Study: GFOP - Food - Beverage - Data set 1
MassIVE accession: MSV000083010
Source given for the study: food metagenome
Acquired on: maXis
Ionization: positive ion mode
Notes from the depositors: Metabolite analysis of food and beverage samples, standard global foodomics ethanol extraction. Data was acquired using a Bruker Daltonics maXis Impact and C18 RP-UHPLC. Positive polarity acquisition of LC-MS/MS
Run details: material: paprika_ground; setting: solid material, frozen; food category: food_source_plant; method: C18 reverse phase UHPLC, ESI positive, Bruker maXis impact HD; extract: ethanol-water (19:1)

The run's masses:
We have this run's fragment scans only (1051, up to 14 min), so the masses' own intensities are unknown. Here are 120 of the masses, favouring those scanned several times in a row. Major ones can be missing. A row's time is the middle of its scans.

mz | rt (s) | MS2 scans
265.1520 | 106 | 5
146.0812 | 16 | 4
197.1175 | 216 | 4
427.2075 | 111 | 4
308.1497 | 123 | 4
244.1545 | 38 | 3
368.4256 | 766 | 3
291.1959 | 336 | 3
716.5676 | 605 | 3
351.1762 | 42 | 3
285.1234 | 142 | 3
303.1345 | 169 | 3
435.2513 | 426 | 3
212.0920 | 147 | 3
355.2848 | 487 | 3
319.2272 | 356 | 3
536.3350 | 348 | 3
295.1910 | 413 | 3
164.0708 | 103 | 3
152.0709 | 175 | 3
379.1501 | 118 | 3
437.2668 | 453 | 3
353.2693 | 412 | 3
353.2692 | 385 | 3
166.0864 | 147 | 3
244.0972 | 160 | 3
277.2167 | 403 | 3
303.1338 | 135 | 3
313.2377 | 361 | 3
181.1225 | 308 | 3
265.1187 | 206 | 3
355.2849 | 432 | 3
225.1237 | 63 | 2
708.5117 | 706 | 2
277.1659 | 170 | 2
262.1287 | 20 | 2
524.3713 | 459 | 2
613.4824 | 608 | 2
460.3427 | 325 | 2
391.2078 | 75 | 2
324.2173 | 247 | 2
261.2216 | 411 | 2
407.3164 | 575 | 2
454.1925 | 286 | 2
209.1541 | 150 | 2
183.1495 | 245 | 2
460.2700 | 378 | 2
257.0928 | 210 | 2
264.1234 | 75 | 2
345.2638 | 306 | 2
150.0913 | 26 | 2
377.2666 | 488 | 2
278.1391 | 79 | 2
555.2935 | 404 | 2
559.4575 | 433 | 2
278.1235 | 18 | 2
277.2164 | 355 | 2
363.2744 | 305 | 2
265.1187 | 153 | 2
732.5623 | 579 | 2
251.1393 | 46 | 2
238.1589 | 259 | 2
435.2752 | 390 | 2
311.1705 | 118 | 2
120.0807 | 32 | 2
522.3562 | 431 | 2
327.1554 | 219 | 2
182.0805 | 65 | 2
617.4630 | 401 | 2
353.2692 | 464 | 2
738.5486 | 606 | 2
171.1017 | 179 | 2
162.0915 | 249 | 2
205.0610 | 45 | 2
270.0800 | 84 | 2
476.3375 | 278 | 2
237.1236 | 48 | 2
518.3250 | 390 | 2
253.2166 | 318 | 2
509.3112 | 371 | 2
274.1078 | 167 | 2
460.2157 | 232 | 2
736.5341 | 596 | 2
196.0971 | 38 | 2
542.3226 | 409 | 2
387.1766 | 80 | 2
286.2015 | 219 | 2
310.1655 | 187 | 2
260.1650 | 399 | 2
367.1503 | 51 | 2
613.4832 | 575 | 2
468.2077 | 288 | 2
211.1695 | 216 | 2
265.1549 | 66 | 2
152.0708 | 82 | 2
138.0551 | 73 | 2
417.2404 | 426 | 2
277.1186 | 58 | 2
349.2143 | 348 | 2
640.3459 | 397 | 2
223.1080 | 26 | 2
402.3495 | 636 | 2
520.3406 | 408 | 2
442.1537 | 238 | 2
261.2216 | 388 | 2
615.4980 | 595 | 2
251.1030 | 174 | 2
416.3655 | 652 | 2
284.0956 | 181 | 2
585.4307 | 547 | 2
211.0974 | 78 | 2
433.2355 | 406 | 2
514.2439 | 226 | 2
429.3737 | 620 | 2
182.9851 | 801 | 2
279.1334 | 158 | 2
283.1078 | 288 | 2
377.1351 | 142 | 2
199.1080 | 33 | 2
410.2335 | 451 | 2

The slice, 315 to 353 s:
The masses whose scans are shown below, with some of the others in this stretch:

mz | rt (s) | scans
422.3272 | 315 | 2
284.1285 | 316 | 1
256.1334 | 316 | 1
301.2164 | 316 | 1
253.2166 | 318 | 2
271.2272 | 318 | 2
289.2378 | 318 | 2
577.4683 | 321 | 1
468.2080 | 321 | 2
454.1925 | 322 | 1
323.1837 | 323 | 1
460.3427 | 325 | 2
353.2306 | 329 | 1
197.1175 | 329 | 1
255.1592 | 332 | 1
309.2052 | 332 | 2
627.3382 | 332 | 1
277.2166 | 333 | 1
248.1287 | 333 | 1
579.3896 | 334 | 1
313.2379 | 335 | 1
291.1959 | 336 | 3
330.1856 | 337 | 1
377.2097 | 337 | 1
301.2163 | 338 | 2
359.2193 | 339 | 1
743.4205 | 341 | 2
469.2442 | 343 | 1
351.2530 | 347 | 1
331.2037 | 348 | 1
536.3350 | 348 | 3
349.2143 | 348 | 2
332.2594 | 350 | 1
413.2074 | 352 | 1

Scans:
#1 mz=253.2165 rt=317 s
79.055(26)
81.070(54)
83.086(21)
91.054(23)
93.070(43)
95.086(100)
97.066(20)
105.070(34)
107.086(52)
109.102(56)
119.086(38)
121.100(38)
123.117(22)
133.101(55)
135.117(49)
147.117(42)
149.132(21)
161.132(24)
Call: Level 3: related to FA 20:2, with -C4H8 (-56.0626 Da). So [M+H]+ of C16H28O2. Probably C4H8 fewer (shorter chain); the site is not known. The scaffold is a hypothesis.
Peak formulas, by exact mass: 79.055 C6H7+; 81.070 C6H9+; 83.086 C6H11+; 91.054 C7H7+; 93.070 C7H9+; 95.086 C7H11+; 105.070 C8H9+; 107.086 C8H11+; 109.102 C8H13+; 119.086 C9H11+; 123.117 C9H15+; 133.101 C10H13+; 135.117 C10H15+; 149.132 C11H17+

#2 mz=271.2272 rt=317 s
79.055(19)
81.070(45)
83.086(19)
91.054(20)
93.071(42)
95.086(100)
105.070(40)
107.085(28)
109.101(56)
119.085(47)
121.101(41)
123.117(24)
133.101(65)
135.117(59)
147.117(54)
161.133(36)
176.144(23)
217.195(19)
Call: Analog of 11-deoxy Prostaglandin F1-beta (CCCCCC(O)C=CC1CCC(O)C1CCCCCCC(=O)O); mass difference -70.0419, -C4H6O. Likely C16H30O3, observed as [M+H]+. The link is tentative.
Peak formulas, by exact mass: 79.055 C6H7+; 81.070 C6H9+; 83.086 C6H11+; 91.054 C7H7+; 93.071 C7H9+; 95.086 C7H11+; 105.070 C8H9+; 107.085 C8H11+; 109.101 C8H13+; 119.085 C9H11+; 121.101 C9H13+; 123.117 C9H15+; 133.101 C10H13+; 135.117 C10H15+; 147.117 C11H15+; 217.195 C16H25+

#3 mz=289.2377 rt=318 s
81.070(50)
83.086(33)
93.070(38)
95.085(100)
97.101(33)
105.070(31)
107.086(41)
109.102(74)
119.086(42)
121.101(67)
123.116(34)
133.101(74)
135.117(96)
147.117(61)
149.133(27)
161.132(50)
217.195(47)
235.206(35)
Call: Composition C16H33O4+; not identified further.
Peak formulas, by exact mass: 81.070 C6H9+; 83.086 C6H11+; 93.070 C7H9+; 95.085 C7H11+; 97.101 C7H13+; 105.070 C8H9+; 107.086 C8H11+; 109.102 C8H13+; 119.086 C9H11+; 121.101 C9H13+; 123.116 C9H15+; 133.101 C10H13+; 135.117 C10H15+; 147.117 C11H15+; 149.133 C11H17+; 217.195 C16H25+; 235.206 C16H27O+

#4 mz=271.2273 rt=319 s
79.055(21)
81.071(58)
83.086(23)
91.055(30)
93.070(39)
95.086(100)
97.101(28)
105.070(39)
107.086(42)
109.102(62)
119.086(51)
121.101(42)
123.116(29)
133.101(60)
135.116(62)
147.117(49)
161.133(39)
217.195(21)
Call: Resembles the [M+H]+ spectrum of 11-deoxy Prostaglandin F1-beta (CCCCCC(O)C=CC1CCC(O)C1CCCCCCC(=O)O, m/z 341.2686); the precursor differs by -C4H6O. Likely C16H30O3, observed as [M+H]+. Treat the relationship as a lead only.
Peak formulas, by exact mass: 79.055 C6H7+; 81.071 C6H9+; 83.086 C6H11+; 91.055 C7H7+; 93.070 C7H9+; 95.086 C7H11+; 97.101 C7H13+; 105.070 C8H9+; 107.086 C8H11+; 109.102 C8H13+; 119.086 C9H11+; 121.101 C9H13+; 133.101 C10H13+; 135.116 C10H15+; 147.117 C11H15+; 217.195 C16H25+

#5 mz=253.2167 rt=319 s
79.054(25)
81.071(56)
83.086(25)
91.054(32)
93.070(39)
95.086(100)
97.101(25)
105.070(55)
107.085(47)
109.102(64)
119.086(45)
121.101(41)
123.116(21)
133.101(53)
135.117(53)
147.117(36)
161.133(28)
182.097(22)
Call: Elutes with scan 2, and the two masses fit one molecule, C16H30O3, as [M+H]+ there and [M+H-H2O]+ here. That would make the ion C16H29O2+.
Peak formulas, by exact mass: 79.054 C6H7+; 81.071 C6H9+; 83.086 C6H11+; 91.054 C7H7+; 93.070 C7H9+; 95.086 C7H11+; 97.101 C7H13+; 105.070 C8H9+; 107.085 C8H11+; 109.102 C8H13+; 119.086 C9H11+; 121.101 C9H13+; 123.116 C9H15+; 133.101 C10H13+; 135.117 C10H15+

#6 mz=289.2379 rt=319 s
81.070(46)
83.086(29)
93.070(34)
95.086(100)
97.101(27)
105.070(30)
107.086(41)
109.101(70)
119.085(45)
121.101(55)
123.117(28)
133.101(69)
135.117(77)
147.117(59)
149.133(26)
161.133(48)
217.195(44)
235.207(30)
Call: Composition C16H33O4+; not identified further.
Peak formulas, by exact mass: 81.070 C6H9+; 83.086 C6H11+; 93.070 C7H9+; 95.086 C7H11+; 97.101 C7H13+; 105.070 C8H9+; 107.086 C8H11+; 109.101 C8H13+; 119.085 C9H11+; 121.101 C9H13+; 123.117 C9H15+; 133.101 C10H13+; 135.117 C10H15+; 147.117 C11H15+; 149.133 C11H17+; 217.195 C16H25+; 235.207 C16H27O+

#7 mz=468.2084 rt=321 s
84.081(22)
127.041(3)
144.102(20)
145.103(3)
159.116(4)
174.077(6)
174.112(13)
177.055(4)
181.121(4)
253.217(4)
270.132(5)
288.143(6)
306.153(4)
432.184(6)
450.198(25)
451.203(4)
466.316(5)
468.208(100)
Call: Tentative composition C19H34NO12+.
Peak formulas, by exact mass: 84.081 C5H10N+; 144.102 C7H14NO2+; 174.077 C7H12NO4+; 174.112 C8H16NO3+; 177.055 C10H9O3+; 253.217 C16H29O2+; 288.143 C13H22NO6+; 450.198 C19H32NO11+; 468.208 C19H34NO12+ precursor

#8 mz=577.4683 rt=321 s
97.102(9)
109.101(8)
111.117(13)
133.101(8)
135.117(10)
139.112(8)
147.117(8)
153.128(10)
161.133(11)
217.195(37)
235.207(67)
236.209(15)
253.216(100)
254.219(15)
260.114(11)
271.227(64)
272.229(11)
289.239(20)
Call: Composition C32H65O8+; not identified further.
Peak formulas, by exact mass: 97.102 C7H13+; 109.101 C8H13+; 111.117 C8H15+; 133.101 C10H13+; 135.117 C10H15+; 139.112 C9H15O+; 147.117 C11H15+; 153.128 C10H17O+; 161.133 C12H17+; 217.195 C16H25+; 235.207 C16H27O+; 253.216 C16H29O2+; 271.227 C16H31O3+

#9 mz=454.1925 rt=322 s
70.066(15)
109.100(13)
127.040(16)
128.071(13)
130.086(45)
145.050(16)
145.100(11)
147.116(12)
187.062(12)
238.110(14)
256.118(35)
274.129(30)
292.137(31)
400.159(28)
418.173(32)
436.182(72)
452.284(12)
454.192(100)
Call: Composition C18H32NO12+; not identified further.
Peak formulas, by exact mass: 128.071 C6H10NO2+; 130.086 C6H12NO2+; 145.050 C6H9O4+; 147.116 C11H15+; 187.062 C11H9NO2+•; 256.118 C12H18NO5+; 274.129 C12H20NO6+; 400.159 C18H26NO9+; 436.182 C18H30NO11+; 454.192 C18H32NO12+ precursor

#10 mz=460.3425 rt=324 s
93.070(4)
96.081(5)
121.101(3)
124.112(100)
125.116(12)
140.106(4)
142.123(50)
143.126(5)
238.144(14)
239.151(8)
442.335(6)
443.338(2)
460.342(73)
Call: Composition C28H46NO4+; not identified further.
Peak formulas, by exact mass: 93.070 C7H9+; 96.081 C6H10N+; 124.112 C8H14N+; 140.106 C8H14NO+; 142.123 C8H16NO+; 238.144 C13H20NO3+; 460.342 C28H46NO4+ precursor

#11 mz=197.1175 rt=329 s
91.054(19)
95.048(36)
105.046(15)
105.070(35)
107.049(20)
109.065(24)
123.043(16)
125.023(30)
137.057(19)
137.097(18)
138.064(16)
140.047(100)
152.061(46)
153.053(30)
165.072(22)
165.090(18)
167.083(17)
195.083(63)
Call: Composition C11H17O3+; not identified further.

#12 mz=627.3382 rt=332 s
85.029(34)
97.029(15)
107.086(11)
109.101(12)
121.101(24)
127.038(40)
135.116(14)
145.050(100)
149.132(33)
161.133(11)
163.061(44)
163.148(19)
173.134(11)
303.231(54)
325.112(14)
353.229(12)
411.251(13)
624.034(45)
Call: Likely formula C32H50O12 ([M+H]+, ion C32H51O12+).
Peak formulas, by exact mass: 85.029 C4H5O2+; 97.029 C5H5O2+; 107.086 C8H11+; 109.101 C8H13+; 121.101 C9H13+; 127.038 C6H7O3+; 135.116 C10H15+; 145.050 C6H9O4+; 149.132 C11H17+; 161.133 C12H17+; 163.061 C6H11O5+; 163.148 C12H19+; 303.231 C20H31O2+; 325.112 C12H21O10+
Chance of each structure for C32H50O12 [M+H]+: 9% C=C1CC23CCC4C(C)(C(=O)OC5OC(COC6OC(CO)C(O)C(O)C6O)C(O)C(O)C5O)CCCC4(C)C2CCC1C3 (in silico); 4% CC(C)c1cc2c(cc1OC1OC(CO)C(O)C(O)C1OC1OC(CO)C(O)C(O)C1O)C1(C)CCC(O)C(C)(C)C1CC2; 87% other

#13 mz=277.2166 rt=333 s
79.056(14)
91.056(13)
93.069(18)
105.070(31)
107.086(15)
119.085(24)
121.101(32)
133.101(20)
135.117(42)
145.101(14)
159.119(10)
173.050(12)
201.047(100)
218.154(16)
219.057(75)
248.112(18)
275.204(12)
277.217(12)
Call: Composition C18H29O2+; not identified further. Much of the strong signal is not assigned to this ion.

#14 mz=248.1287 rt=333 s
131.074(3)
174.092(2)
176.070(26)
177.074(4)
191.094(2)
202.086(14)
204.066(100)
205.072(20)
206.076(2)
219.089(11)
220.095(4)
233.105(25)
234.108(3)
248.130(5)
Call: Likely formula C14H17NO3 ([M+H]+, ion C14H18NO3+).
Peak formulas, by exact mass: 176.070 C10H10NO2+; 202.086 C12H12NO2+; 204.066 C11H10NO3+; 219.089 C12H13NO3+•; 233.105 C13H15NO3+•; 248.130 C14H18NO3+ precursor

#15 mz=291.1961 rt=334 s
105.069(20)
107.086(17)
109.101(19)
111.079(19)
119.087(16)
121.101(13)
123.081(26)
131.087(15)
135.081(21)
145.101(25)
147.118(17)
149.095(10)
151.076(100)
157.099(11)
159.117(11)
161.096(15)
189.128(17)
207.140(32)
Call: Composition C18H27O3+; not identified further.
Peak formulas, by exact mass: 105.069 C8H9+; 107.086 C8H11+; 109.101 C8H13+; 119.087 C9H11+; 121.101 C9H13+; 123.081 C8H11O+; 135.081 C9H11O+; 145.101 C11H13+; 147.118 C11H15+; 151.076 C9H11O2+; 159.117 C12H15+; 161.096 C11H13O+; 189.128 C13H17O+

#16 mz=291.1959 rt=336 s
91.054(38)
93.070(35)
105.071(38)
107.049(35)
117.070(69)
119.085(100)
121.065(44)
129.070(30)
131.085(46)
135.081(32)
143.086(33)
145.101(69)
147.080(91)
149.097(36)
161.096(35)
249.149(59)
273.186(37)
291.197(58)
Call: Composition C18H27O3+; not identified further.
Peak formulas, by exact mass: 91.054 C7H7+; 93.070 C7H9+; 105.071 C8H9+; 107.049 C7H7O+; 117.070 C9H9+; 119.085 C9H11+; 121.065 C8H9O+; 129.070 C10H9+; 131.085 C10H11+; 135.081 C9H11O+; 143.086 C11H11+; 145.101 C11H13+; 147.080 C10H11O+; 149.097 C10H13O+; 161.096 C11H13O+; 249.149 C15H21O3+; 273.186 C18H25O2+; 291.197 C18H27O3+ precursor

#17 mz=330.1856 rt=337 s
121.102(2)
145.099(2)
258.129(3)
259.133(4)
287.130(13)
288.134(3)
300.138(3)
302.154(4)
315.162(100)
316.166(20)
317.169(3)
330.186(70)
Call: Likely formula C23H23NO ([M+H]+, ion C23H24NO+).
Peak formulas, by exact mass: 287.130 C20H17NO+•; 302.154 C21H20NO+; 315.162 C22H21NO+•; 330.186 C23H24NO+ precursor

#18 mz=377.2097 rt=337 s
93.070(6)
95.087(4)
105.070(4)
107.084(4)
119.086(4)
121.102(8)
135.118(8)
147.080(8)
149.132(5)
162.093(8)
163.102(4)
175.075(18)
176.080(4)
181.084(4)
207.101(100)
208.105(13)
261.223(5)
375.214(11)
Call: Small ions: 149.132 C11H17+, 121.102 C9H13+, 93.070 C7H9+. Formula: undetermined. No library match.

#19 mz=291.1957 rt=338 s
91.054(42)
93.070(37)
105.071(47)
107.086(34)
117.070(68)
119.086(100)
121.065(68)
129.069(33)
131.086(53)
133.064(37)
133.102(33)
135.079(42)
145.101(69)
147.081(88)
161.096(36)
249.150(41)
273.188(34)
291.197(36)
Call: Composition C18H27O3+; not identified further.
Peak formulas, by exact mass: 91.054 C7H7+; 93.070 C7H9+; 105.071 C8H9+; 107.086 C8H11+; 117.070 C9H9+; 119.086 C9H11+; 121.065 C8H9O+; 131.086 C10H11+; 133.064 C9H9O+; 133.102 C10H13+; 135.079 C9H11O+; 145.101 C11H13+; 147.081 C10H11O+; 161.096 C11H13O+; 291.197 C18H27O3+ precursor

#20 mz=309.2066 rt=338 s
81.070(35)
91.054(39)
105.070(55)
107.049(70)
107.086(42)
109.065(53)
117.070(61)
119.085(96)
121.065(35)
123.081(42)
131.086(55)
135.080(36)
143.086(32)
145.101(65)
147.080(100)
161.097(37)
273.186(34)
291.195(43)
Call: Composition C18H29O4+; not identified further.
Peak formulas, by exact mass: 81.070 C6H9+; 91.054 C7H7+; 105.070 C8H9+; 107.049 C7H7O+; 107.086 C8H11+; 109.065 C7H9O+; 117.070 C9H9+; 119.085 C9H11+; 121.065 C8H9O+; 123.081 C8H11O+; 131.086 C10H11+; 135.080 C9H11O+; 143.086 C11H11+; 145.101 C11H13+; 147.080 C10H11O+; 161.097 C11H13O+; 273.186 C18H25O2+; 291.195 C18H27O3+

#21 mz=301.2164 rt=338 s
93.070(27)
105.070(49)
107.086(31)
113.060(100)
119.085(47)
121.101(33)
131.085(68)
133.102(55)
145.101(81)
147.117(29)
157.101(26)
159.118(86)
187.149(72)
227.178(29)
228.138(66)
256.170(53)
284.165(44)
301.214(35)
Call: Composition C20H29O2+; not identified further.
Peak formulas, by exact mass: 93.070 C7H9+; 105.070 C8H9+; 107.086 C8H11+; 113.060 C6H9O2+; 119.085 C9H11+; 121.101 C9H13+; 131.085 C10H11+; 133.102 C10H13+; 145.101 C11H13+; 147.117 C11H15+; 157.101 C12H13+; 159.118 C12H15+; 187.149 C14H19+; 301.214 C20H29O2+ precursor

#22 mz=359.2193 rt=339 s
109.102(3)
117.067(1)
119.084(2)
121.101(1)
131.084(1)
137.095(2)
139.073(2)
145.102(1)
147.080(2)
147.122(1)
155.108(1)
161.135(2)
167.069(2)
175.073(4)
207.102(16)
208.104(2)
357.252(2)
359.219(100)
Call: Composition C20H32NaO4+; not identified further.
Peak formulas, by exact mass: 109.102 C8H13+; 121.101 C9H13+; 137.095 C9H13O+; 139.073 C6H12NaO2+; 145.102 C11H13+; 147.080 C10H11O+; 175.073 C9H12NaO2+; 207.102 C12H15O3+; 359.219 C20H32NaO4+ precursor

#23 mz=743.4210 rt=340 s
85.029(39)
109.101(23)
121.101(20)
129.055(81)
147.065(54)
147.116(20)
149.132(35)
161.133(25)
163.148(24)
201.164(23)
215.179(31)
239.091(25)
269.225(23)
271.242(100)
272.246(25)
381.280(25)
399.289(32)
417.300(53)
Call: Likely formula C38H62O14 ([M+H]+, ion C38H63O14+).
Peak formulas, by exact mass: 85.029 C4H5O2+; 109.101 C8H13+; 121.101 C9H13+; 129.055 C6H9O3+; 147.065 C6H11O4+; 147.116 C11H15+; 149.132 C11H17+; 161.133 C12H17+; 163.148 C12H19+; 201.164 C15H21+; 215.179 C16H23+; 239.091 C12H15O5+; 271.242 C20H31+; 381.280 C26H37O2+; 399.289 C26H39O3+; 417.300 C26H41O4+

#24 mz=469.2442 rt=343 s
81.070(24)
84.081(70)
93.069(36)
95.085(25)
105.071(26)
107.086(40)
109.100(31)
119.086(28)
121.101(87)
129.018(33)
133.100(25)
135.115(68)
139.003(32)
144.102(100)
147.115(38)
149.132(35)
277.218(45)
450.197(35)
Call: Small ions: 149.132 C11H17+, 144.102 C7H14NO2+, 129.018 C5H5O4+, 121.101 C9H13+, 95.085 C7H11+, 84.081 C5H10N+, 81.070 C6H9+. Formula: undetermined. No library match.

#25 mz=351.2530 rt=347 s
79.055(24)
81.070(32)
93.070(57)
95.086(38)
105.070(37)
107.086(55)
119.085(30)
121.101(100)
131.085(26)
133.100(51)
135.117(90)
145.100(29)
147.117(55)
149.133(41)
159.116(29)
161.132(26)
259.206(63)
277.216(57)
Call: Likely formula C21H34O4 ([M+H]+, ion C21H35O4+).
Peak formulas, by exact mass: 79.055 C6H7+; 81.070 C6H9+; 93.070 C7H9+; 95.086 C7H11+; 105.070 C8H9+; 107.086 C8H11+; 119.085 C9H11+; 121.101 C9H13+; 131.085 C10H11+; 135.117 C10H15+; 147.117 C11H15+; 149.133 C11H17+; 159.116 C12H15+; 161.132 C12H17+; 259.206 C18H27O+; 277.216 C18H29O2+

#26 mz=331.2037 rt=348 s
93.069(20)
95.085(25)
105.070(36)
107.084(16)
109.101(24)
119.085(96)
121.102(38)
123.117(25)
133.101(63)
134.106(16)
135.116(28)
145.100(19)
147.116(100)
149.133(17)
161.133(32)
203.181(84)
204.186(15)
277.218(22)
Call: Tentative composition C19H32KO2+.
Peak formulas, by exact mass: 93.069 C7H9+; 95.085 C7H11+; 105.070 C8H9+; 109.101 C8H13+; 119.085 C9H11+; 121.102 C9H13+; 123.117 C9H15+; 133.101 C10H13+; 147.116 C11H15+; 149.133 C11H17+; 161.133 C12H17+

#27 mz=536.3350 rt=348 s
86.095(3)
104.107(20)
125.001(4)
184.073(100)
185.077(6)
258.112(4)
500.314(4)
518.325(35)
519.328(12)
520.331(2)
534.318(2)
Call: Likely formula C26H50NO8P ([M+H]+, ion C26H51NO8P+). Likely class: Glycerophospholipids.
Peak formulas, by exact mass: 104.107 C5H14NO+; 125.001 C2H6O4P+; 184.073 C5H15NO4P+; 500.314 C26H47NO6P+; 518.325 C26H49NO7P+

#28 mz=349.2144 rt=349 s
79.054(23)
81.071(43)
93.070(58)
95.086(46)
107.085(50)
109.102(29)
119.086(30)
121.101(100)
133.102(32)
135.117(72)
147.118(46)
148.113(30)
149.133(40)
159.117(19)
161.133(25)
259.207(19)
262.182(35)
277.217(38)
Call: Tentative composition C19H34KO3+. Another ion of the same compound would help confirm this.
Peak formulas, by exact mass: 79.054 C6H7+; 81.071 C6H9+; 93.070 C7H9+; 95.086 C7H11+; 107.085 C8H11+; 109.102 C8H13+; 119.086 C9H11+; 121.101 C9H13+; 133.102 C10H13+; 135.117 C10H15+; 147.118 C11H15+; 149.133 C11H17+; 159.117 C12H15+; 161.133 C12H17+; 259.207 C18H27O+; 277.217 C18H29O2+

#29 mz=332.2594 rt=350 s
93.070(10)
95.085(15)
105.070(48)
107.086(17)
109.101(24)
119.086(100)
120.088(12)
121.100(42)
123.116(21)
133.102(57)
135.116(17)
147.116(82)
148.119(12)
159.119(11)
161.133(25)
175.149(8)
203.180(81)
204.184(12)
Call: Tentative composition C21H34NO2+.
Peak formulas, by exact mass: 93.070 C7H9+; 95.085 C7H11+; 105.070 C8H9+; 107.086 C8H11+; 109.101 C8H13+; 119.086 C9H11+; 121.100 C9H13+; 133.102 C10H13+; 147.116 C11H15+; 161.133 C12H17+; 175.149 C13H19+; 203.180 C15H23+

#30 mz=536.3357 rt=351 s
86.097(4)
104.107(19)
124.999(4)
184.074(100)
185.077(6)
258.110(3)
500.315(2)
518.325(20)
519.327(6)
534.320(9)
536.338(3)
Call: Likely formula C26H50NO8P ([M+H]+, ion C26H51NO8P+). Likely class: Glycerophospholipids.
Peak formulas, by exact mass: 104.107 C5H14NO+; 184.074 C5H15NO4P+; 518.325 C26H49NO7P+; 536.338 C26H51NO8P+ precursor

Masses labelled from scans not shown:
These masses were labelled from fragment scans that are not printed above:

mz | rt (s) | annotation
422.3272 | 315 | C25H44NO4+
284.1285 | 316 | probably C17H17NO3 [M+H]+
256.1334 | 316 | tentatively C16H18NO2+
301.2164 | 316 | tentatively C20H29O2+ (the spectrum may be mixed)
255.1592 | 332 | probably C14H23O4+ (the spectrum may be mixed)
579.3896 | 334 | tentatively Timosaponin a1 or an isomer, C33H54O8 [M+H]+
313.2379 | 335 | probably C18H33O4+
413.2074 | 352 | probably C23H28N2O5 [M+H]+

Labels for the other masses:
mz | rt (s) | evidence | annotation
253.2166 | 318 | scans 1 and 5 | probably C16H28O2 [M+H]+
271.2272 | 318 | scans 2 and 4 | probably C16H30O3 [M+H]+
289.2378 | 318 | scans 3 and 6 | C16H33O4+
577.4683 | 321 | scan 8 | C32H65O8+
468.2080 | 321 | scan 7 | tentatively C19H34NO12+
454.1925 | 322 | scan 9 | C18H32NO12+
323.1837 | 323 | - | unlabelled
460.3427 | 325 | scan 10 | C28H46NO4+
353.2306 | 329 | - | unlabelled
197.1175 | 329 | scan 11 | probably C11H17O3+
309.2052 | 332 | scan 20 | C18H29O4+
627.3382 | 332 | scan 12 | probably C32H50O12 [M+H]+
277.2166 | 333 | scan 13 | probably C18H29O2+ (the spectrum may be mixed)
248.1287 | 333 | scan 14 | probably C14H17NO3 [M+H]+
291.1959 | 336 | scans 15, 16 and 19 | C18H27O3+
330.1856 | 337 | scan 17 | probably C23H23NO [M+H]+
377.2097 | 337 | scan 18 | unlabelled
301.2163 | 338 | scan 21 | C20H29O2+
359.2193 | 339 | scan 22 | C20H32NaO4+
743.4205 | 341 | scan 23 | probably C38H62O14 [M+H]+
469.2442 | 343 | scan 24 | unlabelled
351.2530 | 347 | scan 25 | probably C21H34O4 [M+H]+
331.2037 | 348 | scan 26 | tentatively C19H32KO2+
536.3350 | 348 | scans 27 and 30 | probably C26H50NO8P [M+H]+
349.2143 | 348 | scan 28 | tentatively C19H34KO3+
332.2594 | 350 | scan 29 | tentatively C21H34NO2+